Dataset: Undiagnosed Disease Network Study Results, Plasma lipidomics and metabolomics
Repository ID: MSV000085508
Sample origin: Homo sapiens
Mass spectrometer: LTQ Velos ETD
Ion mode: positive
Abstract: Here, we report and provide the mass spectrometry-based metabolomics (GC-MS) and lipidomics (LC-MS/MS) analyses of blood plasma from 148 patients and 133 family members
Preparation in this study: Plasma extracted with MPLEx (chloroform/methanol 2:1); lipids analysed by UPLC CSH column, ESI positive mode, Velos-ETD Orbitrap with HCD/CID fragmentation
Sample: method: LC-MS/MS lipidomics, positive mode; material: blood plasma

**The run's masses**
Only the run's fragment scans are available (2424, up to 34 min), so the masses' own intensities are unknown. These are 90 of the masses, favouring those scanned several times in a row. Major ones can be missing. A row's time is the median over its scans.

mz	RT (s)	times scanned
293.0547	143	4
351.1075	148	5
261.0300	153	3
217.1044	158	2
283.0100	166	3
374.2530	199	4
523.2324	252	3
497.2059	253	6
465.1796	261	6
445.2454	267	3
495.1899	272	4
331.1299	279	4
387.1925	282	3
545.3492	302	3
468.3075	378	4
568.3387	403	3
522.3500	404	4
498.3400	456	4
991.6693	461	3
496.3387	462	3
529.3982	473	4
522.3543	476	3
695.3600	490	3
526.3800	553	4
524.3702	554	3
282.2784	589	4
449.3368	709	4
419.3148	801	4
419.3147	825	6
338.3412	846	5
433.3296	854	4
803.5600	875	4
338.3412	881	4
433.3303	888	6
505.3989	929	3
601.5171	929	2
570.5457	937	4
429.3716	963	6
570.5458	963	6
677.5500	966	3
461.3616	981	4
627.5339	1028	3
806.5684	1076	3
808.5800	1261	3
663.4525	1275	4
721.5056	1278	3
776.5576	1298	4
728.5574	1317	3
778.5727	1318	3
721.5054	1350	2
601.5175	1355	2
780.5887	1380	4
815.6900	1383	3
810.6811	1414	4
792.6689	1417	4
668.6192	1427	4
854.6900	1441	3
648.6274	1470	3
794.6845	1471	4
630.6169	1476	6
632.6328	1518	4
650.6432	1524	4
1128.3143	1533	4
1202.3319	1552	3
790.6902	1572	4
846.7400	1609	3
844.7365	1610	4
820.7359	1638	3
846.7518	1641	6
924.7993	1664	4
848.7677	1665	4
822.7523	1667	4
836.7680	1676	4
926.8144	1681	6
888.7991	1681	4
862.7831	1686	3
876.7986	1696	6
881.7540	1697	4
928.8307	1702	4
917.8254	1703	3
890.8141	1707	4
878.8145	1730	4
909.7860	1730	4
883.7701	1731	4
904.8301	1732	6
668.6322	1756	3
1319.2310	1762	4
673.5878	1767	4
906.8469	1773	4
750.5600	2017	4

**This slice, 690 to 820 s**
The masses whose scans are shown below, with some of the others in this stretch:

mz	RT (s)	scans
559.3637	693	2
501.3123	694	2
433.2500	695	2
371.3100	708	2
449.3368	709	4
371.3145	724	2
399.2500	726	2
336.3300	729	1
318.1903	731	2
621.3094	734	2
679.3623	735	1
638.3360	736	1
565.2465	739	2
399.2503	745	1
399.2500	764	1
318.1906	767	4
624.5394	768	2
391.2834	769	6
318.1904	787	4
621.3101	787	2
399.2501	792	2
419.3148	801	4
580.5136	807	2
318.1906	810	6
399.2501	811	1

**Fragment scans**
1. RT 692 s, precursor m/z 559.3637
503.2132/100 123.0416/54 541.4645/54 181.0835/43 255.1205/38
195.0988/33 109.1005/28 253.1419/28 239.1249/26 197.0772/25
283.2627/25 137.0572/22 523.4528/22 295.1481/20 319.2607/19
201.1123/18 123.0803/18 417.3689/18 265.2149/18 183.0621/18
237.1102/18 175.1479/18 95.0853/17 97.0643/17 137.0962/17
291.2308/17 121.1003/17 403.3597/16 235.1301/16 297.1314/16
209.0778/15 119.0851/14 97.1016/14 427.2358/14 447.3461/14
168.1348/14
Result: By mass alone: 137.0962 C9H13O+, 123.0803 C8H11O+, 121.1003 C9H13+, 119.0851 C9H11+, 109.1005 C8H13+, 97.1016 C7H13+, 95.0853 C7H11+.

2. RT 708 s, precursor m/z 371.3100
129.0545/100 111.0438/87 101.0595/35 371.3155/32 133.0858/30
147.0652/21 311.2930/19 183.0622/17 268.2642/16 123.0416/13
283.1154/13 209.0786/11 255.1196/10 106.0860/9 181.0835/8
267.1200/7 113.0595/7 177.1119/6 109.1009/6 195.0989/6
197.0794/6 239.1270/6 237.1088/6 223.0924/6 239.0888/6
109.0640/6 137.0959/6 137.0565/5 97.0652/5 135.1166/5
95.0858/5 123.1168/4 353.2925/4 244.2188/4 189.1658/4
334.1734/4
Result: By mass alone: 137.0959 C9H13O+, 135.1166 C10H15+, 133.0858 C6H13O3+, 129.0545 C6H9O3+, 113.0595 C6H9O2+, 111.0438 C6H7O2+, 109.1009 C8H13+, 106.0860 C4H12NO2+, 101.0595 C5H9O2+, 97.0652 C6H9O+. Possible markers: 133.0858 (polyethylene glycol unit).

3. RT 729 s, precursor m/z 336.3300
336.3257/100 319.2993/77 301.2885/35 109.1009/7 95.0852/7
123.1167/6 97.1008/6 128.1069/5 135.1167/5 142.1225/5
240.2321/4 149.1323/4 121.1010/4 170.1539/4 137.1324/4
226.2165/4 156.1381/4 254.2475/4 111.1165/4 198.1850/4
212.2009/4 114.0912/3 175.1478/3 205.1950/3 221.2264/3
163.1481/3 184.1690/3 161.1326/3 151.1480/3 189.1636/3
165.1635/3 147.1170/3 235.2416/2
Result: By mass alone: 135.1167 C10H15+, 128.1069 C7H14NO+, 123.1167 C9H15+, 121.1010 C9H13+, 109.1009 C8H13+, 97.1008 C7H13+, 95.0852 C7H11+.

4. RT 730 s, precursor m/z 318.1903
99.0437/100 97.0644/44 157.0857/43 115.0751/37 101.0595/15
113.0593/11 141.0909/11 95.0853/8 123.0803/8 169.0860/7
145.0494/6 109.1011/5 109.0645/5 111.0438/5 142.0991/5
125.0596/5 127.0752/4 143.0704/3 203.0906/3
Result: Likely formula C15H24O6 ([M+NH4]+, ion C15H28NO6+).
Peak assignments:
  95.0853 = C7H11+
  97.0644 = C6H9O+
  99.0437 = C5H7O2+
  101.0595 = C5H9O2+
  109.0645 = C7H9O+
  109.1011 = C8H13+
  111.0438 = C6H7O2+
  113.0593 = C6H9O2+
  115.0751 = C6H11O2+
  123.0803 = C8H11O+
  125.0596 = C7H9O2+
  127.0752 = C7H11O2+
  141.0909 = C8H13O2+
  145.0494 = C6H9O4+
  157.0857 = C8H13O3+
  169.0860 = C9H13O3+

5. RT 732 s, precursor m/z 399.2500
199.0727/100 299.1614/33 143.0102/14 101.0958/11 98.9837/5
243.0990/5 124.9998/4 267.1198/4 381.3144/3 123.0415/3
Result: Level 3: C18H39O7P | [M+H]+ | Tri(butoxyethyl)phosphate or isomer | CCCCOCCOP(=O)(OCCOCCCC)OCCOCCCC. (Organic phosphoric acids and derivatives).
Peak assignments:
  98.9837 = H4O4P+
  101.0958 = C6H13O+
  124.9998 = C2H6O4P+
  143.0102 = C2H8O5P+
  199.0727 = C6H16O5P+
  243.0990 = C8H20O6P+
  299.1614 = C12H28O6P+

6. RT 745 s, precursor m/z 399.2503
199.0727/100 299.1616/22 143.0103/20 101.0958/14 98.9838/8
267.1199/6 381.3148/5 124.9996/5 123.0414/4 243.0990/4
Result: C18H39O7P, [M+H]+: Tri(butoxyethyl)phosphate or an isomer (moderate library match). CCCCOCCOP(=O)(OCCOCCCC)OCCOCCCC. (Organic acids and derivatives / Organic phosphoric acids and derivatives).
Peak assignments:
  98.9838 = H4O4P+
  101.0958 = C6H13O+
  124.9996 = C2H6O4P+
  143.0103 = C2H8O5P+
  199.0727 = C6H16O5P+
  243.0990 = C8H20O6P+
  299.1616 = C12H28O6P+

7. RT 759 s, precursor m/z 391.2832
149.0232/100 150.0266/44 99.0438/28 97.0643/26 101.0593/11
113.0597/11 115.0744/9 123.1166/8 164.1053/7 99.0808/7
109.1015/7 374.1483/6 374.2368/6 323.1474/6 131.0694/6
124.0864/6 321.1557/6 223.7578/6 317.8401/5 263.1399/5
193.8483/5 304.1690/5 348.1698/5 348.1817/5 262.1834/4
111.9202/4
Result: Composition C24H39O4+; not identified further. Class: Benzene and substituted derivatives.
Structure candidates for C24H38O4 [M+H]+, most likely first:
  Dioctyl Phthalate, CCCCCCCCOC(=O)c1ccccc1C(=O)OCCCCCCCC (4%)
  Di-n-2-propylpentylphthalate, CCCC(CCC)COC(=O)c1ccccc1C(=O)OCC(CCC)CCC (3%)
  Diisooctyl phthalate, CC(C)CCCCCOC(=O)c1ccccc1C(=O)OCCCCCC(C)C (3%)
  none of these (90%)
Peak assignments:
  97.0643 = C6H9O+
  99.0438 = C5H7O2+
  99.0808 = C6H11O+
  101.0593 = C5H9O2+
  109.1015 = C8H13+
  113.0597 = C6H9O2+
  115.0744 = C6H11O2+
  123.1166 = C9H15+
  131.0694 = C6H11O3+
  149.0232 = C8H5O3+

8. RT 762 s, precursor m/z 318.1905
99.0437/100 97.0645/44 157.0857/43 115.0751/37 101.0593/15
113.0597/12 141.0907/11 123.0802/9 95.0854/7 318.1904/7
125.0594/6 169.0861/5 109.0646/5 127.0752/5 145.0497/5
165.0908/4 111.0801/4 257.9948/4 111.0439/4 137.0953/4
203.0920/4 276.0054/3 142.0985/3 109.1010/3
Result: Likely formula C15H24O6 ([M+NH4]+, ion C15H28NO6+).
Peak assignments:
  95.0854 = C7H11+
  97.0645 = C6H9O+
  99.0437 = C5H7O2+
  101.0593 = C5H9O2+
  109.0646 = C7H9O+
  111.0439 = C6H7O2+
  111.0801 = C7H11O+
  113.0597 = C6H9O2+
  115.0751 = C6H11O2+
  123.0802 = C8H11O+
  125.0594 = C7H9O2+
  127.0752 = C7H11O2+
  141.0907 = C8H13O2+
  145.0497 = C6H9O4+
  157.0857 = C8H13O3+
  165.0908 = C10H13O2+
  169.0861 = C9H13O3+
  318.1904 = precursor

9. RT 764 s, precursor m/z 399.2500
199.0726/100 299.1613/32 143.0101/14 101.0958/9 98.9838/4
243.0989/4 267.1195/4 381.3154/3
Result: [M+H]+ of C18H39O7P. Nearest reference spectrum Tri(butoxyethyl)phosphate, C(CCC)OCCOP(=O)(OCCOCCCC)OCCOCCCC; the fit is partial, so an isomer is as likely. Class: Organic acids and derivatives / Organic phosphoric acids and derivatives.
Peak assignments:
  98.9838 = H4O4P+
  101.0958 = C6H13O+
  143.0101 = C2H8O5P+
  199.0726 = C6H16O5P+
  243.0989 = C8H20O6P+
  299.1613 = C12H28O6P+

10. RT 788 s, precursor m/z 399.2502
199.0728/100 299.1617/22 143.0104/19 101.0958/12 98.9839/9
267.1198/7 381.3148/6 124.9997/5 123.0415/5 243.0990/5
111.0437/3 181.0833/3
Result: [M+H]+ of C18H39O7P. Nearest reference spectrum Tri(butoxyethyl)phosphate, CCCCOCCOP(=O)(OCCOCCCC)OCCOCCCC; the fit is partial, so an isomer is as likely. Compound class: Organic acids and derivatives / Organic phosphoric acids and derivatives.
Peak assignments:
  98.9839 = H4O4P+
  101.0958 = C6H13O+
  124.9997 = C2H6O4P+
  143.0104 = C2H8O5P+
  199.0728 = C6H16O5P+
  243.0990 = C8H20O6P+
  299.1617 = C12H28O6P+

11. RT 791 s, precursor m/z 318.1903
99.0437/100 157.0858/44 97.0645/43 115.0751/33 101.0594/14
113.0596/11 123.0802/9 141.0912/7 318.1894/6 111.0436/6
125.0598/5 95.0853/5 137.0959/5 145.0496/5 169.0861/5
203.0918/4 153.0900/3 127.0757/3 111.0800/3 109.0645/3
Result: Likely formula C15H24O6 ([M+NH4]+, ion C15H28NO6+).
Peak assignments:
  95.0853 = C7H11+
  97.0645 = C6H9O+
  99.0437 = C5H7O2+
  101.0594 = C5H9O2+
  111.0436 = C6H7O2+
  113.0596 = C6H9O2+
  115.0751 = C6H11O2+
  123.0802 = C8H11O+
  125.0598 = C7H9O2+
  137.0959 = C9H13O+
  141.0912 = C8H13O2+
  145.0496 = C6H9O4+
  157.0858 = C8H13O3+
  169.0861 = C9H13O3+
  203.0918 = C9H15O5+
  318.1894 = precursor

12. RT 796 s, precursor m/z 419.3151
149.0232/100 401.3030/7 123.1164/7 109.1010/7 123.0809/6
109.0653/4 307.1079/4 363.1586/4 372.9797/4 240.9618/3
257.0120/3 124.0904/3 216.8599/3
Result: Composition C26H43O4+; not identified further. Class: Benzene and substituted derivatives.
Peak assignments:
  109.0653 = C7H9O+
  109.1010 = C8H13+
  123.0809 = C8H11O+
  123.1164 = C9H15+
  149.0232 = C8H5O3+
  401.3030 = C26H41O3+ (loss of H2O)

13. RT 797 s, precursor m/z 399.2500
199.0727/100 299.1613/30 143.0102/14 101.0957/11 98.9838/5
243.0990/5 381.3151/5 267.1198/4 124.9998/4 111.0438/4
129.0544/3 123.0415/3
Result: Formula C18H39O7P, ion [M+H]+. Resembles Tri(butoxyethyl)phosphate (CCCCOCCOP(=O)(OCCOCCCC)OCCOCCCC) but not peak for peak; possibly an isomer. (Organic acids and derivatives / Organic phosphoric acids and derivatives).
Peak assignments:
  98.9838 = H4O4P+
  101.0957 = C6H13O+
  124.9998 = C2H6O4P+
  143.0102 = C2H8O5P+
  199.0727 = C6H16O5P+
  243.0990 = C8H20O6P+
  299.1613 = C12H28O6P+

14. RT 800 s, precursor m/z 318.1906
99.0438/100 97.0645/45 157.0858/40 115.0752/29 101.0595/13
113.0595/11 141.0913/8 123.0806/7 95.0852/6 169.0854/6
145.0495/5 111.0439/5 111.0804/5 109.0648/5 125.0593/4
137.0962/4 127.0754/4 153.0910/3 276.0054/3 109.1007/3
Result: Likely formula C15H24O6 ([M+NH4]+, ion C15H28NO6+).
Peak assignments:
  95.0852 = C7H11+
  97.0645 = C6H9O+
  99.0438 = C5H7O2+
  101.0595 = C5H9O2+
  109.0648 = C7H9O+
  111.0439 = C6H7O2+
  111.0804 = C7H11O+
  113.0595 = C6H9O2+
  115.0752 = C6H11O2+
  123.0806 = C8H11O+
  125.0593 = C7H9O2+
  127.0754 = C7H11O2+
  137.0962 = C9H13O+
  141.0913 = C8H13O2+
  145.0495 = C6H9O4+
  157.0858 = C8H13O3+
  169.0854 = C9H13O3+

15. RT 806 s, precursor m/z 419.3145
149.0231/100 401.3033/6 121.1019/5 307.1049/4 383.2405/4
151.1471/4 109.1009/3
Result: Composition C26H43O4+; not identified further. Class: Benzene and substituted derivatives.
Structure candidates for C26H42O4 [M+H]+, most likely first:
  Diisononyl phthalate, CC(C)CCCCCCOC(=O)c1ccccc1C(=O)OCCCCCCC(C)C (7%)
  Octyl decyl phthalate, CCCCCCCCCCOC(=O)c1ccccc1C(=O)OCCCCCCCC (5%)
  Dinonyl phthalate, CCCCCCCCCOC(=O)c1ccccc1C(=O)OCCCCCCCCC (3%)
  none of these (85%)
Peak assignments:
  121.1019 = C9H13+
  149.0231 = C8H5O3+
  401.3033 = C26H41O3+ (loss of H2O)

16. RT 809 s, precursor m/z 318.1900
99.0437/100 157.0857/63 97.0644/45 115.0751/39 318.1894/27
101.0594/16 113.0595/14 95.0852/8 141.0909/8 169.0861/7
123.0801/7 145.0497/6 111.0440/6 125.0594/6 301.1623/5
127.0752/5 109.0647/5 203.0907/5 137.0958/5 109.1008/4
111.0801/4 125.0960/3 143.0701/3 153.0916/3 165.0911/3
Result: Composition C15H28NO6+; not identified further.
Peak assignments:
  95.0852 = C7H11+
  97.0644 = C6H9O+
  99.0437 = C5H7O2+
  101.0594 = C5H9O2+
  109.0647 = C7H9O+
  109.1008 = C8H13+
  111.0440 = C6H7O2+
  113.0595 = C6H9O2+
  115.0751 = C6H11O2+
  123.0801 = C8H11O+
  125.0594 = C7H9O2+
  127.0752 = C7H11O2+
  137.0958 = C9H13O+
  141.0909 = C8H13O2+
  145.0497 = C6H9O4+
  157.0857 = C8H13O3+
  169.0861 = C9H13O3+
  203.0907 = C9H15O5+
  318.1894 = precursor

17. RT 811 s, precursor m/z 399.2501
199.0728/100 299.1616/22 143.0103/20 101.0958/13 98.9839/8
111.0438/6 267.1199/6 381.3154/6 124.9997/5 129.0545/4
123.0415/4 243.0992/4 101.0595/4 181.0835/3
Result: C18H39O7P, [M+H]+: Tri(butoxyethyl)phosphate or an isomer (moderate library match). CCCCOCCOP(=O)(OCCOCCCC)OCCOCCCC. Belongs to Organic phosphoric acids and derivatives.
Peak assignments:
  98.9839 = H4O4P+
  101.0958 = C6H13O+
  124.9997 = C2H6O4P+
  143.0103 = C2H8O5P+
  199.0728 = C6H16O5P+
  243.0992 = C8H20O6P+
  299.1616 = C12H28O6P+

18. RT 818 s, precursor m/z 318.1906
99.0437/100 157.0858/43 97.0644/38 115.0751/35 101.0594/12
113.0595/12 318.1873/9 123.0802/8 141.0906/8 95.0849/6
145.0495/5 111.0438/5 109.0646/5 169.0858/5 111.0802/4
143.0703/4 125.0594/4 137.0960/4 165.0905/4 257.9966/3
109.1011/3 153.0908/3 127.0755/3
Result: Likely formula C15H24O6 ([M+NH4]+, ion C15H28NO6+).
Peak assignments:
  95.0849 = C7H11+
  97.0644 = C6H9O+
  99.0437 = C5H7O2+
  101.0594 = C5H9O2+
  109.0646 = C7H9O+
  111.0438 = C6H7O2+
  111.0802 = C7H11O+
  113.0595 = C6H9O2+
  115.0751 = C6H11O2+
  123.0802 = C8H11O+
  141.0906 = C8H13O2+
  143.0703 = C7H11O3+
  145.0495 = C6H9O4+
  157.0858 = C8H13O3+
  169.0858 = C9H13O3+
  318.1873 = precursor

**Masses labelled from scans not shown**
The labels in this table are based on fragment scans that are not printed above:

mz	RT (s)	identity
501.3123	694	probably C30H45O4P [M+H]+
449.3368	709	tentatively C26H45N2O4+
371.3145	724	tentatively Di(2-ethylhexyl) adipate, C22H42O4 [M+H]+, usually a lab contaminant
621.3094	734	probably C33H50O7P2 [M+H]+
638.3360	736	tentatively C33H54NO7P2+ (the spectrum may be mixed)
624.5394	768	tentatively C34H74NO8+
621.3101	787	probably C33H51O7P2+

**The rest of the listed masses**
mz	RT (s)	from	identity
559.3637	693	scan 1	no label
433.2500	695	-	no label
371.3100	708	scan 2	no label
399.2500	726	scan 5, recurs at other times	tentatively Tri(butoxyethyl)phosphate or an isomer, C18H39O7P [M+H]+, usually a lab contaminant (perhaps background, or a peak's tail)
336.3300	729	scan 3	no label
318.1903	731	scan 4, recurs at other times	probably C15H24O6 [M+NH4]+ (perhaps background, or a peak's tail)
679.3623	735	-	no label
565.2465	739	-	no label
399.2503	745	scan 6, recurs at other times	tentatively Tri(butoxyethyl)phosphate or an isomer, C18H39O7P [M+H]+, usually a lab contaminant (perhaps background, or a peak's tail)
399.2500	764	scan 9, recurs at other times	tentatively Tri(butoxyethyl)phosphate or an isomer, C18H39O7P [M+H]+, usually a lab contaminant (perhaps background, or a peak's tail)
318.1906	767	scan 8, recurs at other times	probably C15H24O6 [M+NH4]+ (perhaps background, or a peak's tail)
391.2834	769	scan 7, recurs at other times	C24H39O4+ (perhaps background, or a peak's tail)
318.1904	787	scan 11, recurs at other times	probably C15H24O6 [M+NH4]+ (perhaps background, or a peak's tail)
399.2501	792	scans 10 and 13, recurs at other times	tentatively Tri(butoxyethyl)phosphate or an isomer, C18H39O7P [M+H]+, usually a lab contaminant (perhaps background, or a peak's tail)
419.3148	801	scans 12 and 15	C26H43O4+
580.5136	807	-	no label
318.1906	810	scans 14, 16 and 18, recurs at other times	probably C15H24O6 [M+NH4]+ (perhaps background, or a peak's tail)
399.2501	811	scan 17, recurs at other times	tentatively Tri(butoxyethyl)phosphate or an isomer, C18H39O7P [M+H]+, usually a lab contaminant (perhaps background, or a peak's tail)